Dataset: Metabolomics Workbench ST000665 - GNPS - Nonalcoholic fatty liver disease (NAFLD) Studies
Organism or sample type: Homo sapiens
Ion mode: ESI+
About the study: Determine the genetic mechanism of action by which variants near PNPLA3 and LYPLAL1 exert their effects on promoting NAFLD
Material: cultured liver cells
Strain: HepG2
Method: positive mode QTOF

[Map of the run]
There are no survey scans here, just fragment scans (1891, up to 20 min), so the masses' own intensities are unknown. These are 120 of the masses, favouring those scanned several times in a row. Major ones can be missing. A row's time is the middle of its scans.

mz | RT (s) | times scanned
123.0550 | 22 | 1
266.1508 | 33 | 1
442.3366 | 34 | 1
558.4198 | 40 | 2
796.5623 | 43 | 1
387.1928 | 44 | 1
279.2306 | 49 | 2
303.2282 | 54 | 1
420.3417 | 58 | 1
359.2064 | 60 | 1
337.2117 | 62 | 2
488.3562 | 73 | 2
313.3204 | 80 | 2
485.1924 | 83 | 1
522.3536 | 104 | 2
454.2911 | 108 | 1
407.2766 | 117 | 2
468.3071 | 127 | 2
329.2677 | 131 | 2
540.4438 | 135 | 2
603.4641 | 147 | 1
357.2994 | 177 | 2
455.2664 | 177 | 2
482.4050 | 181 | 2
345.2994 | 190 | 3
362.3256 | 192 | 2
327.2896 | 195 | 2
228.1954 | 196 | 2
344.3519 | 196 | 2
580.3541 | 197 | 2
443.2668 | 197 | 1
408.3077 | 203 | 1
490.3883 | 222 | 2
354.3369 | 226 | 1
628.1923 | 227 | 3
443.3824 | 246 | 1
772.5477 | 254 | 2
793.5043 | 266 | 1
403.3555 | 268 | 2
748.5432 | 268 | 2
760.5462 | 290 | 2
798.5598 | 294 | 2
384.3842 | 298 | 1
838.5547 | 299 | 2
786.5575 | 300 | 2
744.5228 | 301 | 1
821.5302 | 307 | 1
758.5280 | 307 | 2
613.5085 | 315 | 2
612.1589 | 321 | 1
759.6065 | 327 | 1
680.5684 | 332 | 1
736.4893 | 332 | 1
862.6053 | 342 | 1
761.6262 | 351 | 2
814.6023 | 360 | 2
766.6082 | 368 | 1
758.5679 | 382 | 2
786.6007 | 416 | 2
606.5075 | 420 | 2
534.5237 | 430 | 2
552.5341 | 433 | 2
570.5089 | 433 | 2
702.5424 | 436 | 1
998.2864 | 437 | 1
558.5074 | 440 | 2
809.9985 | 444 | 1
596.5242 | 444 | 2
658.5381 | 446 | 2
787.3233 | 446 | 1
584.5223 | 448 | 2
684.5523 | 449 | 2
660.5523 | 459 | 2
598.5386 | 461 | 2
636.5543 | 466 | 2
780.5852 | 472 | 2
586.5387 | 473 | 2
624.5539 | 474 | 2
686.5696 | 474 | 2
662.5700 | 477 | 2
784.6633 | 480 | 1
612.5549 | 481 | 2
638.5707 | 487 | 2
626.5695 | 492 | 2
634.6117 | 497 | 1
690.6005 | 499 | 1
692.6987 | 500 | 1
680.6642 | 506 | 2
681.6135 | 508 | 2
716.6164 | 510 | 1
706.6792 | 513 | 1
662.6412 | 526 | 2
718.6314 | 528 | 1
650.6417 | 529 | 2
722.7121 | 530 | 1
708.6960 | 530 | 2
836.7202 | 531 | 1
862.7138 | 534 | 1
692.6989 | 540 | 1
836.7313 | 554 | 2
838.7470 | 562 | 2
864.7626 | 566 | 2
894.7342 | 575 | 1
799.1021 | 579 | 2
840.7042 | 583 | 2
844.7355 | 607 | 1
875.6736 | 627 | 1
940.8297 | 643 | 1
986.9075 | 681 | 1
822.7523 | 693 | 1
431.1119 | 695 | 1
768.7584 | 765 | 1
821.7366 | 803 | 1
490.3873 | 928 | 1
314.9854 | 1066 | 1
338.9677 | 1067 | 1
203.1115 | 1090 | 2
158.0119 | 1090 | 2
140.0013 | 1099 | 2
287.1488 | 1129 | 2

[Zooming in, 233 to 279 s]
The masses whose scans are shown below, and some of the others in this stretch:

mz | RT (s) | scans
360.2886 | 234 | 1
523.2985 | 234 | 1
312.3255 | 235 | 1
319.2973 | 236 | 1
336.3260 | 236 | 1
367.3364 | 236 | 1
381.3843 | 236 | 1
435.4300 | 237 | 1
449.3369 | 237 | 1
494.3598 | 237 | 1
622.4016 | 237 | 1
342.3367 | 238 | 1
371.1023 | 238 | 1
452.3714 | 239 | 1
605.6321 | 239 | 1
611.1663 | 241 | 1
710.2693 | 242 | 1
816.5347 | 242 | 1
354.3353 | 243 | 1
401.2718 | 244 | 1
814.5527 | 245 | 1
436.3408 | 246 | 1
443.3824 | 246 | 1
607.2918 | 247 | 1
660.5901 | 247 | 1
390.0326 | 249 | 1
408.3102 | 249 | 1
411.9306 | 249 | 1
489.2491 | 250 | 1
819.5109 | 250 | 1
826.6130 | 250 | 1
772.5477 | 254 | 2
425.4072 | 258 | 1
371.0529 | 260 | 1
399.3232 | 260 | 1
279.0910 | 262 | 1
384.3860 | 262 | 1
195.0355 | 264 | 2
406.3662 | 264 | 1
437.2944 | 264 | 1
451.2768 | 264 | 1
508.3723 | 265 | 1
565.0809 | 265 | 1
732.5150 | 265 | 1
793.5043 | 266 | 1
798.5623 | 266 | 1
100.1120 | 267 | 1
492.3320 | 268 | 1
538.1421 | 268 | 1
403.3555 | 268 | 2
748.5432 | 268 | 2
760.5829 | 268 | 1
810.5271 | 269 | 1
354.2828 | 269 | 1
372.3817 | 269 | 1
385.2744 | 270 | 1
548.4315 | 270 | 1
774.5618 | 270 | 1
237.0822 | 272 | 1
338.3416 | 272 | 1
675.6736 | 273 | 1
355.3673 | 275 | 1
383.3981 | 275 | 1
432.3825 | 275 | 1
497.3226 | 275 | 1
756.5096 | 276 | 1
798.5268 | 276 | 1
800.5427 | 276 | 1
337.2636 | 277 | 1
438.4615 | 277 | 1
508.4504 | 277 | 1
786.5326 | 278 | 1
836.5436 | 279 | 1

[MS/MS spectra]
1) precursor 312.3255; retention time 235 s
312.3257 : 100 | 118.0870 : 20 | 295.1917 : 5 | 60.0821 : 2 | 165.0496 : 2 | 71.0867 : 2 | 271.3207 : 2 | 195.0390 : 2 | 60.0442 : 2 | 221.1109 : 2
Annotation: Ion formula probably C20H42NO+. The call may need more than this one scan.

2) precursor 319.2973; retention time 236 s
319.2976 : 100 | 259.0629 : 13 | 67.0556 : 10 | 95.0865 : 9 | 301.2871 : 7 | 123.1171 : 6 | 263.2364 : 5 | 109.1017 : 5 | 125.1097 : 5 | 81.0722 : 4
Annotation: Ion formula probably C22H39O+. A better scan would help confirm this.

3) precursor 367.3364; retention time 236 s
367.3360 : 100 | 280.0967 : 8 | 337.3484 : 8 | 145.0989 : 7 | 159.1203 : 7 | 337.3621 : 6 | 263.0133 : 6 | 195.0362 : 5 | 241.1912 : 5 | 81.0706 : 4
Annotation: Low-mass fragments fit 81.0706 C6H9+.

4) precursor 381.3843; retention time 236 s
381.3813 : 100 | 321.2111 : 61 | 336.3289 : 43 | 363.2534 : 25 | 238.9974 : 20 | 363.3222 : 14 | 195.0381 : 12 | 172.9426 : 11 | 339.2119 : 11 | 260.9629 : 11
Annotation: Precursor loses C2H7N to 336.3289.

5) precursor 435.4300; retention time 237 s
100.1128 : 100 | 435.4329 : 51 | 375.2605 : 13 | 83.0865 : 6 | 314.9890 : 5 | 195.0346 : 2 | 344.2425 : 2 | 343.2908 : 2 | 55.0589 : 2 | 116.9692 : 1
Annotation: Likely formula C28H54N2O ([M+H]+, ion C28H55N2O+). (p = 0.74).
Assigned peaks:
- 83.0865 C6H11+
- 100.1128 C6H14N+
- 435.4329 precursor

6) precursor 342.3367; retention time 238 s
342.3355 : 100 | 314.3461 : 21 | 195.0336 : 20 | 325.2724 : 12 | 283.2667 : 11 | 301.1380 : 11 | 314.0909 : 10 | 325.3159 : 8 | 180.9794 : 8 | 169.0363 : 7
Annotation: The ion is C21H44NO2+. A better scan would help confirm this.

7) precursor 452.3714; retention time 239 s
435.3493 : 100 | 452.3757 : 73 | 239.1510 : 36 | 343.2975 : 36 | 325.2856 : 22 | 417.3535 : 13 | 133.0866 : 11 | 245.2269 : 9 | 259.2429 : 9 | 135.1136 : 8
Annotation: The ion is C27H50NO4+. (p = 0.96).
Assigned peaks:
- 239.1510 C13H21NO3+•
- 245.2269 C18H29+
- 259.2429 C19H31+
- 435.3493 C27H47O4+ (NH3 lost)
- 452.3757 precursor

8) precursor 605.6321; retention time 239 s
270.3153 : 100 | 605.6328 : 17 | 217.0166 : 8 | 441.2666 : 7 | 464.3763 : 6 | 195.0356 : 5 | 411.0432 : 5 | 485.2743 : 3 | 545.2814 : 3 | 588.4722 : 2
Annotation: Candidate ion formulas, none certain: C40H81N2O+, score 0.10.

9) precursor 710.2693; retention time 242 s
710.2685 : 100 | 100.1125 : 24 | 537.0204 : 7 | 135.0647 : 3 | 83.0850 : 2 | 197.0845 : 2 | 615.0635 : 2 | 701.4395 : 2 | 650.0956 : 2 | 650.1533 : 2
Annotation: Low-mass fragments fit 100.1125 C6H14N+, 83.0850 C6H11+.

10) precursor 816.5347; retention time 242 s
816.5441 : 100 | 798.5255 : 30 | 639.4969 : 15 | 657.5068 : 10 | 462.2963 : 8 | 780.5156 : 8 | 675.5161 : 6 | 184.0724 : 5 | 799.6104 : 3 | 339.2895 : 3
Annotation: Ion formula probably C43H79NO11P+. (p = 0.60).
Assigned peaks:
- 184.0724 C5H15NO4P+
- 339.2895 C21H39O3+
- 462.2963 C23H45NO6P+
- 675.5161 C41H71O7+
- 780.5156 C43H75NO9P+ (2 H2O lost)
- 798.5255 C43H77NO10P+ (H2O lost)
- 816.5441 precursor

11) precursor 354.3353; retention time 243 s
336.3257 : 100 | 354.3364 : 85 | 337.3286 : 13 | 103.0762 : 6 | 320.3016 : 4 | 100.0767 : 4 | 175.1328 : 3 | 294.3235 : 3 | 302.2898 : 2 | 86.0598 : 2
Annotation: Likely formula C22H43NO2 ([M+H]+, ion C22H44NO2+). (p = 0.93).
Candidates for C22H43NO2 [M+H]+, with the chance of each:
- 4-[[(Z)-octadec-9-enyl]amino]butanoic acid, CCCCCCCCC=CCCCCCCCCNCCCC(=O)O: 0.10
- other: 0.90
Assigned peaks:
- 103.0762 C5H11O2+
- 336.3257 C22H42NO+ (H2O lost)
- 354.3364 precursor

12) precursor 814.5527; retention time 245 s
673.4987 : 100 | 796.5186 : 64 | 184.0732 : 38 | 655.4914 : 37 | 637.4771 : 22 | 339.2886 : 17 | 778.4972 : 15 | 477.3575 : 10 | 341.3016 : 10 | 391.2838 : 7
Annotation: A weak lead: PC 36:4;O2, C44H80NO10P, [M+H]+. (p = 0.54).
Assigned peaks:
- 184.0732 C5H15NO4P+
- 339.2886 C21H39O3+
- 391.2838 C24H39O4+
- 477.3575 C29H49O5+

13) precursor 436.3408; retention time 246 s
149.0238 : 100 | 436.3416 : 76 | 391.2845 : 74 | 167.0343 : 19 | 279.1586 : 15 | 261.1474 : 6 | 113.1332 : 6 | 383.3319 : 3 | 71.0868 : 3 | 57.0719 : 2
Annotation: Likely formula C26H42O4 ([M+NH4]+, ion C26H46NO4+). (p = 0.94). Class: Benzene and substituted derivatives.
Assigned peaks:
- 113.1332 C8H17+
- 149.0238 C8H5O3+
- 167.0343 C8H7O4+
- 279.1586 C16H23O4+
- 391.2845 C24H39O4+ (C2H7N lost)
- 436.3416 precursor

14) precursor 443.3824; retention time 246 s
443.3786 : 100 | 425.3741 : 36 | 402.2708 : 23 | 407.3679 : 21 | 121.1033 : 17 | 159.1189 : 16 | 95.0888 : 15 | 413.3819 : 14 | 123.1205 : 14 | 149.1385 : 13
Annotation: Precursor loses H2O to 425.3741.

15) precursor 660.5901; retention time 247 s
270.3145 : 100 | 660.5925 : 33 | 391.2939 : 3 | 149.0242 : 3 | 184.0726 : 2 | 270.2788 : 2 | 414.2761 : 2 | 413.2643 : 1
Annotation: Ion formula probably C42H78NO4+. (p = 0.65).
Candidates for C42H77NO4 [M+H]+, with the chance of each:
- CCCCCCCCCCCCCCCCCCNC(=O)CCC(C)C1CCC2C3C(O)CC4CC(O)CCC4(C)C3CC(O)C12C: 0.19
- CCCCCCCCCCCCCCCCCCNC(=O)CCC(C)C1CCC2C3C(O)C(O)C4CC(O)CCC4(C)C3CCC12C (in silico): 0.11
- other: 0.70
Assigned peaks:
- 270.3145 C18H40N+
- 660.5925 precursor

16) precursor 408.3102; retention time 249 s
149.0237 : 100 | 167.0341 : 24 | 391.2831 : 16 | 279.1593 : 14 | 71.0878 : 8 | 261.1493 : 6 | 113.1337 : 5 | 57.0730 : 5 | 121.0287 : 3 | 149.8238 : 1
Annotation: Likely formula C24H38O4 ([M+NH4]+, ion C24H42NO4+). (p = 0.86).
Assigned peaks:
- 149.0237 C8H5O3+
- 167.0341 C8H7O4+
- 279.1593 C16H23O4+
- 391.2831 C24H39O4+ (NH3 lost)

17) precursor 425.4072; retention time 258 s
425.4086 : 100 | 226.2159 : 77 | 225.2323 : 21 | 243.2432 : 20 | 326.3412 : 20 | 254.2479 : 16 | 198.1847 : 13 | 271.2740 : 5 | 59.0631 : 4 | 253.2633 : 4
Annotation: Likely formula C26H52N2O2 ([M+H]+, ion C26H53N2O2+). (p = 0.95).
Candidates for C26H52N2O2 [M+H]+, with the chance of each:
- N-[2-(dodecanoylamino)ethyl]dodecanamide, CCCCCCCCCCCC(=O)NCCNC(=O)CCCCCCCCCCC: 0.48
- 14-(dodecanoylamino)tetradecanamide, CCCCCCCCCCCC(=O)NCCCCCCCCCCCCCC(N)=O: 0.03
- other: 0.49
Assigned peaks:
- 198.1847 C12H24NO+
- 225.2323 C14H29N2+
- 226.2159 C14H28NO+
- 243.2432 C14H31N2O+
- 253.2633 C16H33N2+
- 254.2479 C16H32NO+
- 271.2740 C16H35N2O+
- 326.3412 C21H44NO+ (C5H9NO lost)
- 425.4086 precursor

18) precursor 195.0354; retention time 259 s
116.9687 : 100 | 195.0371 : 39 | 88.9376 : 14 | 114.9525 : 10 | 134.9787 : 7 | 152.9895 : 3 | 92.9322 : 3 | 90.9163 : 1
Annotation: Reads as inorganic or metal-containing ion. (p = 0.80)

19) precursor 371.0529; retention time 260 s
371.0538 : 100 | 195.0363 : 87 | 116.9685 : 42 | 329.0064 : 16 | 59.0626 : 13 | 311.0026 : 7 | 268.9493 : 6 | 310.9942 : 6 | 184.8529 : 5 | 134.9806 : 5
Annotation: Reads as metal adduct ion. (p = 0.78)

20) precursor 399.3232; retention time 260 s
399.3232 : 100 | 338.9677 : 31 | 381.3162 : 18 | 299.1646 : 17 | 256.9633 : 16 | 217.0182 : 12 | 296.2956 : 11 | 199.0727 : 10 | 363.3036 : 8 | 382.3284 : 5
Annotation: Precursor loses 2 H2O to 363.3036.

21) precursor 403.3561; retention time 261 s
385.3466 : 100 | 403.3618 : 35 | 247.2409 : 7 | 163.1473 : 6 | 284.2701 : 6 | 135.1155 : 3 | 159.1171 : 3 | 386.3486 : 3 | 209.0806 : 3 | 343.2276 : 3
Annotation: Likely formula C27H46O2 ([M+H]+, ion C27H47O2+). (p = 0.77).
Candidates for C27H46O2 [M+H]+, with the chance of each:
- 5Alpha-Cholestan-3Beta-Ol-6-One, CC(C)CCCC(C)C1CCC2C3CC(=O)C4CC(O)CCC4(C)C3CCC12C: 0.10
- 7alpha-Hydroxycholesterol, CC(C)CCCC(C)C1CCC2C3C(O)C=C4CC(O)CCC4(C)C3CCC12C: 0.07
- 4beta-hydroxy-cholesterol (LMST01010014), CC(C)CCCC(C)C1CCC2C3CC=C4C(O)C(O)CCC4(C)C3CCC12C: 0.05
- other: 0.78
Assigned peaks:
- 163.1473 C12H19+
- 247.2409 C18H31+
- 385.3466 C27H45O+ (H2O lost)
- 403.3618 precursor

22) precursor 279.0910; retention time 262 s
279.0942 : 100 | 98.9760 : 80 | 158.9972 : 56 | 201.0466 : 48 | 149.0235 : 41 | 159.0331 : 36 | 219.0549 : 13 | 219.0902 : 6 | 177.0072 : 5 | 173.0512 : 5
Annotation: Reads as metal adduct ion. (p = 0.56)

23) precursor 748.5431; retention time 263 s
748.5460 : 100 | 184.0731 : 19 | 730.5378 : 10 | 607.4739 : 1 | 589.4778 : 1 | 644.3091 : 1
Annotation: Candidate ion formulas, none certain: C40H79NO9P+, score 0.20. Precursor loses H2O to 730.5378.

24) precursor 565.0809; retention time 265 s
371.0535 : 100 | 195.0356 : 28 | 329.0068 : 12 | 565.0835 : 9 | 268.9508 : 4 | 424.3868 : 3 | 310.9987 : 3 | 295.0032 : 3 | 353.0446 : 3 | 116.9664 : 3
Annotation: Candidate ion formulas, none certain: C27H22N2O8PS+, score 0.58; C16H27N2O16P2+, score 0.24. The first would be C27H21N2O8PS as [M+H]+.

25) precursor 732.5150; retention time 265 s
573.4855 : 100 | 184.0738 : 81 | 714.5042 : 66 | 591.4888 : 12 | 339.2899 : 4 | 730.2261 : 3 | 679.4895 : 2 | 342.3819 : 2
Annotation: Ion formula probably C39H75NO9P+. (p = 0.74).
Assigned peaks:
- 184.0738 C5H15NO4P+
- 573.4855 C37H65O4+
- 591.4888 C37H68O3P+
- 714.5042 C39H73NO8P+ (H2O lost)

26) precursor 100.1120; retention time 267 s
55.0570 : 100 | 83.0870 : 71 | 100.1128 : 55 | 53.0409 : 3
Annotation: The ion is C6H14N+.

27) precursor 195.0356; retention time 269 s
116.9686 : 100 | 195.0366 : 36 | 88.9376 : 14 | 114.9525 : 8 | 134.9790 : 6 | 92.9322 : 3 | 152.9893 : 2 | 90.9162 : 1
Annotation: Reads as inorganic or metal-containing ion. (p = 0.80)

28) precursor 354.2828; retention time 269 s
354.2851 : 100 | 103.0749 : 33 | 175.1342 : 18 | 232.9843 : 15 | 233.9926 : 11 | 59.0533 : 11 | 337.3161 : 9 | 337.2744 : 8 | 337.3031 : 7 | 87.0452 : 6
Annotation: Ion formula probably C17H40NO6+. A better scan would help confirm this.

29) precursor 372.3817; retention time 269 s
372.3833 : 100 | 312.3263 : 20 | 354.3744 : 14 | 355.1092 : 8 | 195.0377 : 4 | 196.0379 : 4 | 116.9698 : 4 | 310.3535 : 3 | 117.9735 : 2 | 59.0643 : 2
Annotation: Ion formula probably C23H50NO2+. A better scan would help confirm this. (p = 0.83).
Candidates, with the chance of each:
- Tricosanoate, CCCCCCCCCCCCCCCCCCCCCCC(=O)O as [M+NH4]+: 0.08
- 20-(3-hydroxypropylamino)icosan-1-ol, OCCCCCCCCCCCCCCCCCCCCNCCCO as [M+H]+: 0.03
- other: 0.89
Assigned peaks:
- 312.3263 C20H42NO+ (C3H8O lost)
- 354.3744 C23H48NO+ (H2O lost)
- 372.3833 precursor

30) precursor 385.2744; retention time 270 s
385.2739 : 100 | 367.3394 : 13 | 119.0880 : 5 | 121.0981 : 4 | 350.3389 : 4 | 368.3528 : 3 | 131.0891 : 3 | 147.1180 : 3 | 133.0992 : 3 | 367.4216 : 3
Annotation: Unassigned.

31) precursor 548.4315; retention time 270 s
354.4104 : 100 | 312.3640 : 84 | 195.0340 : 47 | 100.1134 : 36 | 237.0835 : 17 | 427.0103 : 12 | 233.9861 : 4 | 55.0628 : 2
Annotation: Candidate ion formulas, none certain: C30H62NO5S+, score 0.36.

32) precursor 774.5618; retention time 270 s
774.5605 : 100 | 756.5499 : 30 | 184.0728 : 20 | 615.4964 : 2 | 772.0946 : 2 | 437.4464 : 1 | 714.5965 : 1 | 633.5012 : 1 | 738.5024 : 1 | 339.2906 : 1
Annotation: Likely the lipid PC 34:2;O (C42H80NO9P, [M+H]+). (p = 0.74).
Assigned peaks:
- 184.0728 C5H15NO4P+
- 615.4964 C39H67O5+
- 756.5499 C42H79NO8P+ (H2O lost)
- 774.5605 precursor

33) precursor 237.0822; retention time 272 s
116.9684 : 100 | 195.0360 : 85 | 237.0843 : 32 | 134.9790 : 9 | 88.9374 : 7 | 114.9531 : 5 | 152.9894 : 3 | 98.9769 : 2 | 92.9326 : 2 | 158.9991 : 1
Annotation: Reads as inorganic or metal-containing ion. (p = 0.93)

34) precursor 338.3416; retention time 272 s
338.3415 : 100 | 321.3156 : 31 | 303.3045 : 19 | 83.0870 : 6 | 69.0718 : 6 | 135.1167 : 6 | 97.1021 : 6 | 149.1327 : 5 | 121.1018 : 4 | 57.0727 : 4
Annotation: The ion is C22H44NO+. (p = 1.00). Class: Fatty Acyls.
Assigned peaks:
- 97.1021 C7H13+
- 121.1018 C9H13+
- 135.1167 C10H15+
- 149.1327 C11H17+
- 303.3045 C22H39+ (H2O + NH3 lost)
- 321.3156 C22H41O+ (NH3 lost)
- 338.3415 precursor

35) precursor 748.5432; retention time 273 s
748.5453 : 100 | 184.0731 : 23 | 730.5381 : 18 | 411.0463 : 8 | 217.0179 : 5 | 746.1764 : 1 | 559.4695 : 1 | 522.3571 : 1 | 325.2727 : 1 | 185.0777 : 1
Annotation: Ion formula probably C40H79NO9P+. (p = 0.65).
Assigned peaks:
- 184.0731 C5H15NO4P+
- 730.5381 C40H77NO8P+ (H2O lost)
- 748.5453 precursor

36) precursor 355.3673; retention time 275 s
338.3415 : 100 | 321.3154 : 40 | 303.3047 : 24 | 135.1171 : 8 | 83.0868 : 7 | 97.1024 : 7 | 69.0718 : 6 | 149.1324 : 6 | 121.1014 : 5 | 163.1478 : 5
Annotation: Ion formula probably C22H47N2O+. (p = 0.81).
Assigned peaks:
- 121.1014 C9H13+
- 135.1171 C10H15+
- 149.1324 C11H17+
- 163.1478 C12H19+
- 338.3415 C22H44NO+ (NH3 lost)

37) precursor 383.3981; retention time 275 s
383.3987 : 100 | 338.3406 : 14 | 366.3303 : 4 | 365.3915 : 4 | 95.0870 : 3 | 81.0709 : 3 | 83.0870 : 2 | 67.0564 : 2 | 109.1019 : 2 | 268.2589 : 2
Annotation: Likely formula C24H50N2O ([M+H]+, ion C24H51N2O+). (p = 0.71).
Assigned peaks:
- 81.0709 C6H9+
- 109.1019 C8H13+
- 338.3406 C22H44NO+ (C2H7N lost)
- 365.3915 C24H49N2+ (H2O lost)
- 383.3987 precursor

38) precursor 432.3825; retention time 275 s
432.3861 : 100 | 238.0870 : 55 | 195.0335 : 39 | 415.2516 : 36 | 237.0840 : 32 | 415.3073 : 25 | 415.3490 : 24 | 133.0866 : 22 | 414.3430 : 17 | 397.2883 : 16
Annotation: Ion formula probably C28H50NO2+. The call may need more than this one scan. Much of the strong signal is not assigned to this ion.

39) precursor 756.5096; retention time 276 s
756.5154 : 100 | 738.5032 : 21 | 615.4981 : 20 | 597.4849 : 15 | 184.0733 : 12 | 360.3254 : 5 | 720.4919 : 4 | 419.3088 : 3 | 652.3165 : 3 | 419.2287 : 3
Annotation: Ion formula probably C41H75NO9P+. (p = 0.62).
Assigned peaks:
- 184.0733 C5H15NO4P+
- 360.3254 C24H42NO+
- 615.4981 C39H67O5+
- 738.5032 C41H73NO8P+ (H2O lost)
- 756.5154 precursor

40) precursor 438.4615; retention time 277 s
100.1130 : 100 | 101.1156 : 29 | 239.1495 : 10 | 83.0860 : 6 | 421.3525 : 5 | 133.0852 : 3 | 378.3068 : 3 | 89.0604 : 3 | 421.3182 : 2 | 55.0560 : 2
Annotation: Low-mass fragments fit 100.1130 C6H14N+, 83.0860 C6H11+.

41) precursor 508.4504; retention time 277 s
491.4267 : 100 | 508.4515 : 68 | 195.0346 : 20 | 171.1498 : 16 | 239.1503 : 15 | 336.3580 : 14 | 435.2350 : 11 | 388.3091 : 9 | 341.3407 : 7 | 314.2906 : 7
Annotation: Candidate ion formulas, none certain: C35H58NO+, score 0.14. Precursor loses NH3 to 491.4267. Low-mass fragments fit 171.1498 C9H19N2O+.

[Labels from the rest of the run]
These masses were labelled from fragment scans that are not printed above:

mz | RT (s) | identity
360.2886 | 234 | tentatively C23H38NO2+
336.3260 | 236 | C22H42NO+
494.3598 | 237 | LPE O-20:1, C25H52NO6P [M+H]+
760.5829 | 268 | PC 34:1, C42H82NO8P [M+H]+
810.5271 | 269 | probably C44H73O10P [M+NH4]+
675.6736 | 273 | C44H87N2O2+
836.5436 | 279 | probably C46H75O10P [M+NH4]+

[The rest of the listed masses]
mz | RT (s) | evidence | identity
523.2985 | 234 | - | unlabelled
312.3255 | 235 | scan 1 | tentatively C20H42NO+
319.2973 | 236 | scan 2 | tentatively C22H39O+
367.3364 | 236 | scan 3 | unlabelled
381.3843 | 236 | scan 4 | unlabelled
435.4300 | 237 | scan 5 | probably C28H54N2O [M+H]+
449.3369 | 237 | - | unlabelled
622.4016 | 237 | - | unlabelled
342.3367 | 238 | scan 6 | probably C21H44NO2+
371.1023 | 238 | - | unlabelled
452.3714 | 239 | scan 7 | C27H50NO4+
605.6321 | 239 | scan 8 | unlabelled
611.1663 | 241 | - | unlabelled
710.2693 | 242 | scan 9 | unlabelled
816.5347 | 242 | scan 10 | tentatively C43H79NO11P+
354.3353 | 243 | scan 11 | probably C22H43NO2 [M+H]+
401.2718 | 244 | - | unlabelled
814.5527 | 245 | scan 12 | tentatively PC 36:4;O2, C44H80NO10P [M+H]+
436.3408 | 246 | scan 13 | probably C26H42O4 [M+NH4]+
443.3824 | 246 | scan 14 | unlabelled
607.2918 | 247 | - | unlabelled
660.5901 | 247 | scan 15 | tentatively C42H78NO4+
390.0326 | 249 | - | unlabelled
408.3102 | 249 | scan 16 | probably C24H38O4 [M+NH4]+
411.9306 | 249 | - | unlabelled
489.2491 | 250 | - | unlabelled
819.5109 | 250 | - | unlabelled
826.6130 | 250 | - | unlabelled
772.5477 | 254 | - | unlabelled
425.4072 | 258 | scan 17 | probably C26H52N2O2 [M+H]+
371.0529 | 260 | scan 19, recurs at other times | probably a metal adduct ion (perhaps background, or a peak's tail)
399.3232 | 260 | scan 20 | unlabelled
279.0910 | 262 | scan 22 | probably a metal adduct ion
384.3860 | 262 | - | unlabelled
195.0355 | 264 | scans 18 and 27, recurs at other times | probably an inorganic or metal-containing ion (perhaps background, or a peak's tail)
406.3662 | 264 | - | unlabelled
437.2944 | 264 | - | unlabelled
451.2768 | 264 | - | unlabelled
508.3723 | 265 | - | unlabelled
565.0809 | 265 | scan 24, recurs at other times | unlabelled (perhaps background, or a peak's tail)
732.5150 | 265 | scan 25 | tentatively C39H75NO9P+
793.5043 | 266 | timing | probably [M+H]+ of the molecule that gives 810.5271 (C44H73O10P)
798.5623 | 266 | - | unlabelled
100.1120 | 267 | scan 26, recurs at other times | probably C6H14N+ (perhaps background, or a peak's tail)
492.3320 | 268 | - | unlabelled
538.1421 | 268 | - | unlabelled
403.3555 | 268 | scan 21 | probably C27H46O2 [M+H]+
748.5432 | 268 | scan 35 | tentatively C40H79NO9P+
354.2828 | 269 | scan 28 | tentatively C17H40NO6+
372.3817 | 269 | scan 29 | tentatively C23H50NO2+
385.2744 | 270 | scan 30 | unlabelled
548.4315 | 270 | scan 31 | unlabelled
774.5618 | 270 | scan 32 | likely PC 34:2;O, C42H80NO9P [M+H]+
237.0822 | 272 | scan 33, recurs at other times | probably an inorganic or metal-containing ion (perhaps background, or a peak's tail)
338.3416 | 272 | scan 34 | C22H44NO+
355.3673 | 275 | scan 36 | tentatively C22H47N2O+
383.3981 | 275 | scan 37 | probably C24H50N2O [M+H]+
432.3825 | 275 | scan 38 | tentatively C28H50NO2+ (the spectrum may be mixed)
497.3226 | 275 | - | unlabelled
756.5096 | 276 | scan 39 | tentatively C41H75NO9P+
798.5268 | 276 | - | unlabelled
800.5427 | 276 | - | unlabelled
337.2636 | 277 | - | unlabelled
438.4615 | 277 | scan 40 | unlabelled
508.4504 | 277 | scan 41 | unlabelled
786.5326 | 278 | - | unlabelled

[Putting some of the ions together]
- At 269 s, 2 masses probably come from one molecule, C44H73O10P: 810.5271 [M+NH4]+ and 793.5043 [M+H]+.